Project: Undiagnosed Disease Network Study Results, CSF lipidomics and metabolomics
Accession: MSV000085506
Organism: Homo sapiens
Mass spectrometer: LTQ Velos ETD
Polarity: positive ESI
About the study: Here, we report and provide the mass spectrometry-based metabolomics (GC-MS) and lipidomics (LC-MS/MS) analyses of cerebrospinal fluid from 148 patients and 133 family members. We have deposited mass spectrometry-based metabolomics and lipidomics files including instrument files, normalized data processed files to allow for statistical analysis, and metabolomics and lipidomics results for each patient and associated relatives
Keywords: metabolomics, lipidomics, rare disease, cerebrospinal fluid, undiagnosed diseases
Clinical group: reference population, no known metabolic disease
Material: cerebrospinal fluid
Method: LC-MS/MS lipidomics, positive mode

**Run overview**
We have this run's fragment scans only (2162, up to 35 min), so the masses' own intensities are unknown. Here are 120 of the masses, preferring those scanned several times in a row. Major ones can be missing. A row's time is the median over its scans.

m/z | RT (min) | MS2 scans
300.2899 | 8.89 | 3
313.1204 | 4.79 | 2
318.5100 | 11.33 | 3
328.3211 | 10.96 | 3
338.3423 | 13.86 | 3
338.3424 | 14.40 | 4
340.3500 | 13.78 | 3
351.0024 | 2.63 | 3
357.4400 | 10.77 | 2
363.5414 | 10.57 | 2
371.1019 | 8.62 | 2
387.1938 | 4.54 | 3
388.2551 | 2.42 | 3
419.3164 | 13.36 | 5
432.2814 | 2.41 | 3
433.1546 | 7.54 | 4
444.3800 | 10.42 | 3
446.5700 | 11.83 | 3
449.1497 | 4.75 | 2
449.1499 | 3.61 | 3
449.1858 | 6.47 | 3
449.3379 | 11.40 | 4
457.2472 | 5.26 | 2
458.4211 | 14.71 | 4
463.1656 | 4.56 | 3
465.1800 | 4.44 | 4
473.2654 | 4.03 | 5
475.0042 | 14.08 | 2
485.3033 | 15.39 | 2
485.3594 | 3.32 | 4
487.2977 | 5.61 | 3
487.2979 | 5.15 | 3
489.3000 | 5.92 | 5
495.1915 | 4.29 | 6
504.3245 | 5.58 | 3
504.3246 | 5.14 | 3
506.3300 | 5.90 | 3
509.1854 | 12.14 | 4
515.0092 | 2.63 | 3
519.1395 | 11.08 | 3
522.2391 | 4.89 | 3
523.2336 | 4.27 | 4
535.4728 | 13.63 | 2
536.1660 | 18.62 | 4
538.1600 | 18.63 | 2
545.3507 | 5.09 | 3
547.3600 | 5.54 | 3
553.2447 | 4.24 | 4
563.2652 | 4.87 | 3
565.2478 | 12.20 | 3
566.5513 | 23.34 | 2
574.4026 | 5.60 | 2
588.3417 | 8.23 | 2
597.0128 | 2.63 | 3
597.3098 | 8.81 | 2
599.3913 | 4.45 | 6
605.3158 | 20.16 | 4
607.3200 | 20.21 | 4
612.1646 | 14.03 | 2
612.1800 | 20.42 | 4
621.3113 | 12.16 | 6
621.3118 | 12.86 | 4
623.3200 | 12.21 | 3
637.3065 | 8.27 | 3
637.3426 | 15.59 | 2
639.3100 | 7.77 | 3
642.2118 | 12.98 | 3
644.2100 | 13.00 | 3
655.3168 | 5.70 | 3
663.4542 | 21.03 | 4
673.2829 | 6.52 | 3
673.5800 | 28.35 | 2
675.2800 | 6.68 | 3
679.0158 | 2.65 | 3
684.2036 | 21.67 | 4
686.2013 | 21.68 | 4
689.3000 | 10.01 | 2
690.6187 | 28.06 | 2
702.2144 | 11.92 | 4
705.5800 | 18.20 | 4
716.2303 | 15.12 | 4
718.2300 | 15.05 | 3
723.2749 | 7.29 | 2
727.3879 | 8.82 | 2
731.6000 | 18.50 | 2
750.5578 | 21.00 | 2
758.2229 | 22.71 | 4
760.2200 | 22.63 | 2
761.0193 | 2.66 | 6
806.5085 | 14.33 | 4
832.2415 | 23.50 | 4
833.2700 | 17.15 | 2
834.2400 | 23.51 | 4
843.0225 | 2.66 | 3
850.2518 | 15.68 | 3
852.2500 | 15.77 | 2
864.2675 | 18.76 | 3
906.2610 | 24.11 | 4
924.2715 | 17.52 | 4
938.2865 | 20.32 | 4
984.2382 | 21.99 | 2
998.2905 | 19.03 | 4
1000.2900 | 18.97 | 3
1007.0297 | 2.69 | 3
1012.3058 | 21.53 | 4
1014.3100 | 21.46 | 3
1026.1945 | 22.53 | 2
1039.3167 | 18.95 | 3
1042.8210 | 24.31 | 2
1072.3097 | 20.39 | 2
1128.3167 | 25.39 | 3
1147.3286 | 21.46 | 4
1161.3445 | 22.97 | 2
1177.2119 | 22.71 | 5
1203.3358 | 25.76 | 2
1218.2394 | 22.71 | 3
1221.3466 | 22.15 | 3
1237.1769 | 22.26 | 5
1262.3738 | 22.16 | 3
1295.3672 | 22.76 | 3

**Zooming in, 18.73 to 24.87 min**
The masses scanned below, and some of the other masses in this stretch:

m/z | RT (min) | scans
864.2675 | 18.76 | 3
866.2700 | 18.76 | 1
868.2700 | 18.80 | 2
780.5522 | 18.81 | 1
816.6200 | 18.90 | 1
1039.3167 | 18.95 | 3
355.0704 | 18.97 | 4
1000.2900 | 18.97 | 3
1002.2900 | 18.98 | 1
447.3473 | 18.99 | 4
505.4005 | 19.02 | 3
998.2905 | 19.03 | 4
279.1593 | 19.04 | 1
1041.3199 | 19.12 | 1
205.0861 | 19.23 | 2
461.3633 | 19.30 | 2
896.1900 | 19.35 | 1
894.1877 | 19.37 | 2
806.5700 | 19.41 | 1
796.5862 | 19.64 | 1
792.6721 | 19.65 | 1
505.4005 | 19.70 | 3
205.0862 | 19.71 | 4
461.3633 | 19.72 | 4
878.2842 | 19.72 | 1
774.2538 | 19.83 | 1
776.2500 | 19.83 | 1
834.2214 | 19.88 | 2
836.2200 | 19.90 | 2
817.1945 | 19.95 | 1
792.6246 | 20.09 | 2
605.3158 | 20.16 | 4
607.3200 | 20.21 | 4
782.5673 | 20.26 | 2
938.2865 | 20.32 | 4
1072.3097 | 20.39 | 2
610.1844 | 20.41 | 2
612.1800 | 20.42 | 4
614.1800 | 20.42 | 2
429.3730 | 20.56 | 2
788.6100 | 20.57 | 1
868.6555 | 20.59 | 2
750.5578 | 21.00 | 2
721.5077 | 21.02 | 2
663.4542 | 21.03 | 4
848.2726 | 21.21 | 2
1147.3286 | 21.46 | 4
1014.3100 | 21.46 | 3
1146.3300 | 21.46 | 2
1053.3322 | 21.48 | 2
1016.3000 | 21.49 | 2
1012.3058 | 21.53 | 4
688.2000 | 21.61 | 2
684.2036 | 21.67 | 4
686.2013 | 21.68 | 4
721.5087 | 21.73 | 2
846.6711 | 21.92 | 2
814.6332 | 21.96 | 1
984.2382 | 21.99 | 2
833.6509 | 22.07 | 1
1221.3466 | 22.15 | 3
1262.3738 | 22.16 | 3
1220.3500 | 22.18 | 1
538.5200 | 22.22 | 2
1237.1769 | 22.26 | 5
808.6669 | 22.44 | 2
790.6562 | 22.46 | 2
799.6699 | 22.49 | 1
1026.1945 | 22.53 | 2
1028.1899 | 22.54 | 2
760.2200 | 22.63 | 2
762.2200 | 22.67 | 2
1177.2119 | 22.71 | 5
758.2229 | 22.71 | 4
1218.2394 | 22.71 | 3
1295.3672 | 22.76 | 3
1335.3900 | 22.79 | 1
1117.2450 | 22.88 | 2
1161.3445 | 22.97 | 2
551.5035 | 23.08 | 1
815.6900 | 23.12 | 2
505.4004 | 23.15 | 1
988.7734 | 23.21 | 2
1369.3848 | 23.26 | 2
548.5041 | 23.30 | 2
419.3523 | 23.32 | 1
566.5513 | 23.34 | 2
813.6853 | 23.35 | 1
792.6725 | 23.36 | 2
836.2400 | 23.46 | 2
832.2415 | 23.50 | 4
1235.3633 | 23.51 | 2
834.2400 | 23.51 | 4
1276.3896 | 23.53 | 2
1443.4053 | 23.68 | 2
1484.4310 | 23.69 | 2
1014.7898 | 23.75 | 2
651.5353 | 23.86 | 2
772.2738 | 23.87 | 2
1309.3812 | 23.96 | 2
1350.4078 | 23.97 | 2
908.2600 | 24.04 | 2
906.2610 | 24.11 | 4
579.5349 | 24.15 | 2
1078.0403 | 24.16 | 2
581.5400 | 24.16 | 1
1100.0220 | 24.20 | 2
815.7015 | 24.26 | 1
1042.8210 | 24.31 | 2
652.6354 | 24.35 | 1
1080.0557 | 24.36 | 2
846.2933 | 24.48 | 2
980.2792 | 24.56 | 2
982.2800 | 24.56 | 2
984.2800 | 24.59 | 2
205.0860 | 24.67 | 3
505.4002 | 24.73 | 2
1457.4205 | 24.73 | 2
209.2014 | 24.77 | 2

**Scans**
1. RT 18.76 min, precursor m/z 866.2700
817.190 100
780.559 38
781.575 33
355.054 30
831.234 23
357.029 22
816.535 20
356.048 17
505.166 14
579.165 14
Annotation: Reads as siloxane background ion. This scan alone may not settle the call.

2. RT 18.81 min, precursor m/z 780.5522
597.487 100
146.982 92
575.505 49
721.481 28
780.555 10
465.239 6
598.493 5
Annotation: Composition C42H80NNaO8P+; not identified further. Class: Glycerophospholipids.
Peak formulas, by exact mass: 146.982 C2H5NaO4P+ | 465.239 C23H39NaO6P+ | 721.481 C39H71NaO8P+ | 780.555 precursor

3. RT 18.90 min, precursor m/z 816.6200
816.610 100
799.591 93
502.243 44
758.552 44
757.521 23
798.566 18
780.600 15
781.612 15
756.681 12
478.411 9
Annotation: Losses from the precursor: NH3 to 799.591, 2 H2O to 780.600. No formula scored well. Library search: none.

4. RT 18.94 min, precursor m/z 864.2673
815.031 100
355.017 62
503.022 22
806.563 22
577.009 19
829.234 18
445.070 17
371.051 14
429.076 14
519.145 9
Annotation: Reads as siloxane background ion. This scan alone may not settle the call.

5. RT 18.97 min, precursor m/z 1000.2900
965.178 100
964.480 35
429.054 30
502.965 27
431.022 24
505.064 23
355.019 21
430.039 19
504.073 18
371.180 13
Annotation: Reads as siloxane background ion. This scan alone may not settle the call.

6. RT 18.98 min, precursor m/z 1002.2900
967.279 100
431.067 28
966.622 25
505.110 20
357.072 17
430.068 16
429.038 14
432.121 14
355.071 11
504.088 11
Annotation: Reads as siloxane background ion. This scan alone may not settle the call.

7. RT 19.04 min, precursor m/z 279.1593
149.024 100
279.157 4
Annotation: Ion C16H23O4+, likely [M+H]+ of C16H22O4; structure open. Class: Benzene and substituted derivatives.
Peak formulas, by exact mass: 149.024 C8H5O3+ | 279.157 precursor
Possible structures for C16H22O4 [M+H]+ (probability): 34% Dibutyl phthalate, CCCCOC(=O)c1ccccc1C(=O)OCCCC | 5% Diisobutyl phthalate, CC(C)COC(=O)c1ccccc1C(=O)OCC(C)C | 4% Octyl hydrogen phthalate, CCCCCCCCOC(=O)c1ccccc1C(=O)O | 57% other

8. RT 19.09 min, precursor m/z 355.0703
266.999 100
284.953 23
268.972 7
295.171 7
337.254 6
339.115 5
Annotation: Reads as siloxane background ion. This scan alone may not settle the call.

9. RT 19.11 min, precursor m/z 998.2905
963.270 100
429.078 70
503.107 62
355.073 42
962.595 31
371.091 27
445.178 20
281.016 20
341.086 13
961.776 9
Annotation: Reads as siloxane background ion. This scan alone may not settle the call.

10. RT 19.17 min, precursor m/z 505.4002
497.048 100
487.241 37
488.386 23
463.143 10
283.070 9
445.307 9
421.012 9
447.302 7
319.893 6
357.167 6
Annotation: Tentative composition C30H53N2O4+. This scan alone may not settle the call. Much of the strong signal is not assigned to this ion.

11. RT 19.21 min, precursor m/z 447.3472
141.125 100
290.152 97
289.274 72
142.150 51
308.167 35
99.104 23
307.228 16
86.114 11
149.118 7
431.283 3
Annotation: Tentative composition C28H47O4+. Much of the strong signal is not assigned to this ion.

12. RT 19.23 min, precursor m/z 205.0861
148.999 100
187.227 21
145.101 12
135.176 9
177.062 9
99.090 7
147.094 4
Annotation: Tentative composition C12H13O3+. This scan alone may not settle the call. Much of the strong signal is not assigned to this ion.

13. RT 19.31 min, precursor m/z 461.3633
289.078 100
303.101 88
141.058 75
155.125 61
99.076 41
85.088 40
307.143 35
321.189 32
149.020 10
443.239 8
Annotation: Tentative composition C29H49O4+. This scan alone may not settle the call. Much of the strong signal is not assigned to this ion.

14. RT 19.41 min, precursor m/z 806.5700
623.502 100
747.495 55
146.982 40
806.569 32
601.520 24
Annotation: Probably PC 36:3, C44H82NO8P, as [M+Na]+.
Peak formulas, by exact mass: 146.982 C2H5NaO4P+ | 747.495 C41H73NaO8P+ | 806.569 precursor

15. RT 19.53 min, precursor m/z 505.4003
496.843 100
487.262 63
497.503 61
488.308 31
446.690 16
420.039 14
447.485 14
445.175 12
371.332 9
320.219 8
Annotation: Tentative composition C30H53N2O4+. This scan alone may not settle the call. Much of the strong signal is not assigned to this ion.

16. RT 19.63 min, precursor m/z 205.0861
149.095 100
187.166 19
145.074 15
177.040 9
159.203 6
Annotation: Tentative composition C12H13O3+.
Peak formulas, by exact mass: 149.095 C10H13O+
Possible structures for C12H12O3 [M+H]+ (probability): 42% 4-ethyl-7-methoxycoumarin, CCc1cc(=O)oc2cc(OC)ccc12 | 58% other

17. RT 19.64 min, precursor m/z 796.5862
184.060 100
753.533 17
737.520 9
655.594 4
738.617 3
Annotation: Tentative composition C45H83NO8P+.
Peak formulas, by exact mass: 184.060 C8H10NO4+

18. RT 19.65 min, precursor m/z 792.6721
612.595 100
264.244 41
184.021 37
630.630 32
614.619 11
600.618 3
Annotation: Tentatively the lipid HexCer 42:2;O2 (C48H91NO8, [M+H-H2O]+).
Peak formulas, by exact mass: 612.595 C38H78NO4+

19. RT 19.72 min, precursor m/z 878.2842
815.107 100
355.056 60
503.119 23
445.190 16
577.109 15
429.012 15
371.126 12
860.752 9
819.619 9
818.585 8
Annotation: Reads as siloxane background ion. This scan alone may not settle the call.

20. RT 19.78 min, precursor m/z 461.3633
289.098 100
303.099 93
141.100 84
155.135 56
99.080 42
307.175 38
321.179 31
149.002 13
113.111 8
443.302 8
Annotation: Composition C29H49O4+; not identified further. This scan alone may not settle the call. Much of the strong signal is not assigned to this ion.

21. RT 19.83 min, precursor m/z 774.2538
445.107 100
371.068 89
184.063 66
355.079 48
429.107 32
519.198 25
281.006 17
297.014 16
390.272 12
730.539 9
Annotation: Reads as siloxane background ion. This scan alone may not settle the call.

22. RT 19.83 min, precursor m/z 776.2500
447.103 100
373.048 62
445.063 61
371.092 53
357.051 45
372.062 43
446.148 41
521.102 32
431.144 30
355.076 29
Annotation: Reads as siloxane background ion. This scan alone may not settle the call.

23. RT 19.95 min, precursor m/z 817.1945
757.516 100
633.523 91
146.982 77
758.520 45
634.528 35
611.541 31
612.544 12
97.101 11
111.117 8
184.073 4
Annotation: Small ions: 111.117 C8H15+, 97.101 C7H13+. No formula scored well. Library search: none.

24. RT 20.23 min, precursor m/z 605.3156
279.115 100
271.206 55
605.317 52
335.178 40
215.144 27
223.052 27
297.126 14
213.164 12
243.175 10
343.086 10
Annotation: C33H50O6P2, seen as [M+H]+. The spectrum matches Bis (2,4-di-tert-butylphenyl) pentaerythritol diphosphite, c1c(C(C)(C)C)ccc(OP2OCC3(CO2)COP(Oc2ccc(C(C)(C)C)cc2C(C)(C)C)OC3)c1C(C)(C)C (MSI level 2). Stereochemistry is not determined.
Peak formulas, by exact mass: 213.164 C16H21+ | 215.144 C15H19O+ | 223.052 C11H12O3P+ | 243.175 C17H23O+ | 271.206 C19H27O+ | 279.115 C15H20O3P+ | 605.317 precursor

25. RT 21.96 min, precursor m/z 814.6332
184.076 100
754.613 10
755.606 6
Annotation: Ion C46H89NO8P+, likely [M+H]+ of C46H88NO8P; structure open. Class: Glycerophospholipids.
Peak formulas, by exact mass: 184.076 C12H10NO+ | 754.613 C44H85NO6P+

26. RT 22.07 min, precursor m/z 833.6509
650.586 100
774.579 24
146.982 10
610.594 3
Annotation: Ion C47H91N2NaO6P+, likely [M+Na]+ of C47H91N2O6P; structure open. Class: Sphingolipids.
Peak formulas, by exact mass: 146.982 C2H5NaO4P+ | 774.579 C44H82NNaO6P+

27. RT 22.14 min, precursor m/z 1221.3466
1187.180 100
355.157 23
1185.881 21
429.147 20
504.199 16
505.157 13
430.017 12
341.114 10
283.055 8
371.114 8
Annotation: Tentative composition C62H61O26+. Much of the strong signal is not assigned to this ion.

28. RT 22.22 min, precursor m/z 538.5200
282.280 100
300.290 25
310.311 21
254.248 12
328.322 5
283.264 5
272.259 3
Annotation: Ion C34H68NO3+, likely [M+H]+ of C34H67NO3; structure open. Class: Fatty Acyls.
Peak formulas, by exact mass: 254.248 C16H32NO+ | 282.280 C18H36NO+ | 283.264 C18H35O2+ | 300.290 C18H38NO2+ | 310.311 C20H40NO+ | 328.322 C20H42NO2+
Possible structures for C34H67NO3 [M+H]+ (probability): 25% 2-(hexadecanoylamino)ethyl hexadecanoate, CCCCCCCCCCCCCCCC(=O)NCCOC(=O)CCCCCCCCCCCCCCC | 6% N-hexadecanoyl-N-(2-hydroxyethyl)hexadecanamide, CCCCCCCCCCCCCCCC(=O)N(CCO)C(=O)CCCCCCCCCCCCCCC | 69% other

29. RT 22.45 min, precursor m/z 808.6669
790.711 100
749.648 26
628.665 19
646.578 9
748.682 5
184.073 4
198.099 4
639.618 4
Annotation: Tentative composition C48H90NO8+. This scan alone may not settle the call. Much of the strong signal is not assigned to this ion.

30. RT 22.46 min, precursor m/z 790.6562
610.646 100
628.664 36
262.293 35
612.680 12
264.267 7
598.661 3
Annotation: Tentative composition C48H88NO7+.
Peak formulas, by exact mass: 264.267 C18H34N+

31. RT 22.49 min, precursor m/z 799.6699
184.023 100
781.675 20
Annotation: Composition C46H92N2O6P+; not identified further. This scan alone may not settle the call.

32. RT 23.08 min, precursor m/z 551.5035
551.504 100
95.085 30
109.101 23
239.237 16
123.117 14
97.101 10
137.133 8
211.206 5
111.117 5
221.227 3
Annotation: Composition C35H67O4+; not identified further. Class: Glycerolipids.
Peak formulas, by exact mass: 95.085 C7H11+ | 97.101 C7H13+ | 109.101 C8H13+ | 111.117 C8H15+ | 123.117 C9H15+ | 137.133 C10H17+ | 211.206 C14H27O+ | 221.227 C16H29+ | 239.237 C16H31O+ | 551.504 precursor

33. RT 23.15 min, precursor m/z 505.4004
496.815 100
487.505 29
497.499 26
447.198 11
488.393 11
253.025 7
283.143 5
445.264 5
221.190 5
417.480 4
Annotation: Tentative composition C30H53N2O4+. This scan alone may not settle the call.

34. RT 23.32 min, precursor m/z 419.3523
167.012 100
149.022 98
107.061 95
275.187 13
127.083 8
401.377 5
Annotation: Tentative composition C27H47O3+. This scan alone may not settle the call.

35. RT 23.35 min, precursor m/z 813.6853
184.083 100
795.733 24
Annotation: Tentative composition C47H94N2O6P+. This scan alone may not settle the call.

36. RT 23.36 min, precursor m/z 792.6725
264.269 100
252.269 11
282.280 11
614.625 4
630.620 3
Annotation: Probably HexCer 42:2;O2, C48H91NO8, as [M+H-H2O]+.
Peak formulas, by exact mass: 252.269 C17H34N+ | 264.269 C18H34N+ | 282.280 C18H36NO+ | 614.625 C42H80NO+

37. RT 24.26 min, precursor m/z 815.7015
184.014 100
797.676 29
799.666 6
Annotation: Tentative composition C47H96N2O6P+. This scan alone may not settle the call.
Peak formulas, by exact mass: 799.666 C46H92N2O6P+

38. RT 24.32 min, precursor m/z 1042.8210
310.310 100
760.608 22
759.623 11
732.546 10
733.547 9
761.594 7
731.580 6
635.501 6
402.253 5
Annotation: Tentative composition C63H113NO8P+. Class: Glycerophospholipids.
Peak formulas, by exact mass: 310.310 C20H40NO+ | 759.623 C44H88O7P+
Possible structures for C63H112NO8P [M+H]+ (probability): 14% CCC=CCC=CCC=CCC=CCC=CCC=CCCCCC(=O)OC(COC=CCCCCCCCCCCCCCC)COP(=O)(O)OCCNC(=O)CCCCCCCCCCCCCCCCC | 5% CCC=CCC=CCC=CCC=CCC=CCCCCCC(=O)OC(COC=CCCCCCCCCCCC=CCCCC)COP(=O)(O)OCCNC(=O)CCCCCCCCCCCCCCCCC | 5% CCC=CCC=CCC=CCC=CCC=CCCCCCC(=O)OC(COC=CCCCCCCCCC=CCCCCCC)COP(=O)(O)OCCNC(=O)CCCCCCCCCCCCCCCCC | 5% CCC=CCC=CCC=CCC=CCC=CCCCC(=O)OC(COC=CCCCCCCCCC=CCCCCCCCC)COP(=O)(O)OCCNC(=O)CCCCCCCCCCCCCCCCC | 5% CCC=CCC=CCC=CCC=CCC=CCC=CCCC(=O)OC(COC=CCCCCCCCCCCCCCCCC)COP(=O)(O)OCCNC(=O)CCCCCCCCCCCCCCCCC | 66% other

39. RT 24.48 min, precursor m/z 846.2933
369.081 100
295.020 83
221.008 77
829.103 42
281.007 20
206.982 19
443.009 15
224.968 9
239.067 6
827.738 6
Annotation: Reads as siloxane background ion. This scan alone may not settle the call.

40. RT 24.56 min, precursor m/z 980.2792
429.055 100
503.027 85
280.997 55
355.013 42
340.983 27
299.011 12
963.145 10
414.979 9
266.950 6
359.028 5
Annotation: Reads as siloxane background ion. This scan alone may not settle the call.

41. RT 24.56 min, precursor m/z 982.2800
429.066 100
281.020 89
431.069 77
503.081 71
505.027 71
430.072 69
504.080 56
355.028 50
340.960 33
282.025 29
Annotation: Reads as siloxane background ion. This scan alone may not settle the call.

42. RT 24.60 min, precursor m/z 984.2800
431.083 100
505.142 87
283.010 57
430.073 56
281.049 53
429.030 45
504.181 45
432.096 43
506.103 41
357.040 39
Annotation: Reads as siloxane background ion. This scan alone may not settle the call.

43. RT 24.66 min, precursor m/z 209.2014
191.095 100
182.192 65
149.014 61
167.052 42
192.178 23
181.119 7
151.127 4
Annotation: Tentative composition C13H25N2+. This scan alone may not settle the call. Much of the strong signal is not assigned to this ion.

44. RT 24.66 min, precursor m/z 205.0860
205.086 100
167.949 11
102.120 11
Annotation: Tentative composition C12H13O3+. This scan alone may not settle the call.

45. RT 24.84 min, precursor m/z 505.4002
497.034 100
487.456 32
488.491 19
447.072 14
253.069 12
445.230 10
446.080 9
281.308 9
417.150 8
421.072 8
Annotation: Tentative composition C30H53N2O4+. This scan alone may not settle the call. Much of the strong signal is not assigned to this ion.

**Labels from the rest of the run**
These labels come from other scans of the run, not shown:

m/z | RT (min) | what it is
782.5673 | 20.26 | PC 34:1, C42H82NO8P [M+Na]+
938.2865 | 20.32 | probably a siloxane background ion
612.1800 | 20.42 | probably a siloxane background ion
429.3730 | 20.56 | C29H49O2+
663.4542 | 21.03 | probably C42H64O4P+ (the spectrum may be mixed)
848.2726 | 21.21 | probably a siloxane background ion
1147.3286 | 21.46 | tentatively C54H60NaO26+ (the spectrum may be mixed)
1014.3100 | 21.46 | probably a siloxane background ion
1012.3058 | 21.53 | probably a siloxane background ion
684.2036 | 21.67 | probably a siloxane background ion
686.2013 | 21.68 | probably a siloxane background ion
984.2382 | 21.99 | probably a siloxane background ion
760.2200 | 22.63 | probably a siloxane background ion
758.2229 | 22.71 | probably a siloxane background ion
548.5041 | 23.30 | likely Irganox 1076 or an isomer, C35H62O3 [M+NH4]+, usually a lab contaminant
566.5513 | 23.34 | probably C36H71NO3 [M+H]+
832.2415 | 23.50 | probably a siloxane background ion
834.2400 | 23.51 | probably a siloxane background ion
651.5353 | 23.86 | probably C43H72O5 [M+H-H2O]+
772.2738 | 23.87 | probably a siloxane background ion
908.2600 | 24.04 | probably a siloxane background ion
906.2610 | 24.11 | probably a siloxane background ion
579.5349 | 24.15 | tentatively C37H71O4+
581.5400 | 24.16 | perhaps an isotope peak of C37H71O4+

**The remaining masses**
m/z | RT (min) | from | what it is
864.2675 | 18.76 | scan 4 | probably a siloxane background ion
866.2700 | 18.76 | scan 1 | probably a siloxane background ion
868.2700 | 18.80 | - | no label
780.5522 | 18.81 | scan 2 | C42H80NNaO8P+
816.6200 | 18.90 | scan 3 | no label
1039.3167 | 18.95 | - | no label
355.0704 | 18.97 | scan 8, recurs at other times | probably a siloxane background ion (perhaps background, or a peak's tail)
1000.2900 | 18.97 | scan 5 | probably a siloxane background ion
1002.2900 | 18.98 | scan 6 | probably a siloxane background ion
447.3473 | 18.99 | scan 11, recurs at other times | tentatively C28H47O4+ (the spectrum may be mixed) (perhaps background, or a peak's tail)
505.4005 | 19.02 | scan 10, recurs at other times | tentatively C30H53N2O4+ (the spectrum may be mixed) (perhaps background, or a peak's tail)
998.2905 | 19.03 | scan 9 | probably a siloxane background ion
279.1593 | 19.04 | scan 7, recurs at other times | probably C16H22O4 [M+H]+ (perhaps background, or a peak's tail)
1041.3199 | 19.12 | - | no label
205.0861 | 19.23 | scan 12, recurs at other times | tentatively C12H13O3+ (the spectrum may be mixed) (perhaps background, or a peak's tail)
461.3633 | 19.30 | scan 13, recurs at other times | tentatively C29H49O4+ (the spectrum may be mixed) (perhaps background, or a peak's tail)
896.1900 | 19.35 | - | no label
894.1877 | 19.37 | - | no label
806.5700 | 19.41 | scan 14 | likely PC 36:3, C44H82NO8P [M+Na]+
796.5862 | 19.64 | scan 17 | tentatively C45H83NO8P+
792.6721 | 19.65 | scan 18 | tentatively HexCer 42:2;O2, C48H91NO8 [M+H-H2O]+
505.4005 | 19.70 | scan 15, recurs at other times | tentatively C30H53N2O4+ (the spectrum may be mixed) (perhaps background, or a peak's tail)
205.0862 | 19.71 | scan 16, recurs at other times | tentatively C12H13O3+ (perhaps background, or a peak's tail)
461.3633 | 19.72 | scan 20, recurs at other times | probably C29H49O4+ (the spectrum may be mixed) (perhaps background, or a peak's tail)
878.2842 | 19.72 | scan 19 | probably a siloxane background ion
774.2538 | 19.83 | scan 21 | probably a siloxane background ion
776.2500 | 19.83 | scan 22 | probably a siloxane background ion
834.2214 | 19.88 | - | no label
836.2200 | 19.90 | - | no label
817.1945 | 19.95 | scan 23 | no label
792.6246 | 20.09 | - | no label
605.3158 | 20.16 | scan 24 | putatively Bis (2,4-di-tert-butylphenyl) pentaerythritol diphosphite, C33H50O6P2 [M+H]+, usually a lab contaminant
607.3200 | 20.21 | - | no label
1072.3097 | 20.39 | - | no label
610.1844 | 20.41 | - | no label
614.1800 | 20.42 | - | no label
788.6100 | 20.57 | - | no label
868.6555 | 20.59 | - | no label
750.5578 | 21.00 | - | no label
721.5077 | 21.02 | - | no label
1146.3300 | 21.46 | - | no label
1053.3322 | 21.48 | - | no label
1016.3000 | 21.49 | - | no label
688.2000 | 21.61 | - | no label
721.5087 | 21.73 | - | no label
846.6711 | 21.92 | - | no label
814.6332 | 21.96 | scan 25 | probably C46H88NO8P [M+H]+
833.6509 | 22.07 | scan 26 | probably C47H91N2O6P [M+Na]+
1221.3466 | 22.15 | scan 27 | tentatively C62H61O26+ (the spectrum may be mixed)
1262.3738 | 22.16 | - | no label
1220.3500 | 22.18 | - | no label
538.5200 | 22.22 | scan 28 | probably C34H67NO3 [M+H]+
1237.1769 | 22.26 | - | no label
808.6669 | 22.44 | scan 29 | tentatively C48H90NO8+ (the spectrum may be mixed)
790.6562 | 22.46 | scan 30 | tentatively C48H88NO7+
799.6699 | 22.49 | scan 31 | probably C46H92N2O6P+
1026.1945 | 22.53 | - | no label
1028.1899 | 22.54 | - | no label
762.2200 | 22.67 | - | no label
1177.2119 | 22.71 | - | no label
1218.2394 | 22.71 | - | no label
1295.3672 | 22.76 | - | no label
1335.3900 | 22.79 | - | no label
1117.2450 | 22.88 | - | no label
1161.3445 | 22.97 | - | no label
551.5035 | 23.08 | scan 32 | C35H67O4+
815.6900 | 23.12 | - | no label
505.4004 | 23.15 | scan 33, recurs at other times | tentatively C30H53N2O4+ (perhaps background, or a peak's tail)
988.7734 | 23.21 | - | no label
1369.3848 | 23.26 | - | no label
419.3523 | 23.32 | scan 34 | tentatively C27H47O3+
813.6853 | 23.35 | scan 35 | tentatively C47H94N2O6P+
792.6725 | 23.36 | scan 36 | likely HexCer 42:2;O2, C48H91NO8 [M+H-H2O]+
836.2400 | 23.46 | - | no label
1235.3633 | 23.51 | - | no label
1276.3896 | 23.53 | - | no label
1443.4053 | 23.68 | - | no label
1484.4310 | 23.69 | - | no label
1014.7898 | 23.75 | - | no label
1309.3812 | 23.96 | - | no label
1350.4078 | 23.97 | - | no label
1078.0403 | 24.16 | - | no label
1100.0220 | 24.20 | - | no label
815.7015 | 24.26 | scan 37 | tentatively C47H96N2O6P+
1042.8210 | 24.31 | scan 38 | tentatively C63H113NO8P+
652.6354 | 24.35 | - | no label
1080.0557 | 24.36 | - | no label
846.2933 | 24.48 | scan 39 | probably a siloxane background ion
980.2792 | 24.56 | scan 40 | probably a siloxane background ion
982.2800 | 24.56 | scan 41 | probably a siloxane background ion
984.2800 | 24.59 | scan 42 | probably a siloxane background ion
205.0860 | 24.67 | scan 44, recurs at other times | tentatively C12H13O3+ (perhaps background, or a peak's tail)
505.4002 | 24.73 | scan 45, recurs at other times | tentatively C30H53N2O4+ (the spectrum may be mixed) (perhaps background, or a peak's tail)
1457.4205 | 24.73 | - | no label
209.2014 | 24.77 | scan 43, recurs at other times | tentatively C13H25N2+ (the spectrum may be mixed) (perhaps background, or a peak's tail)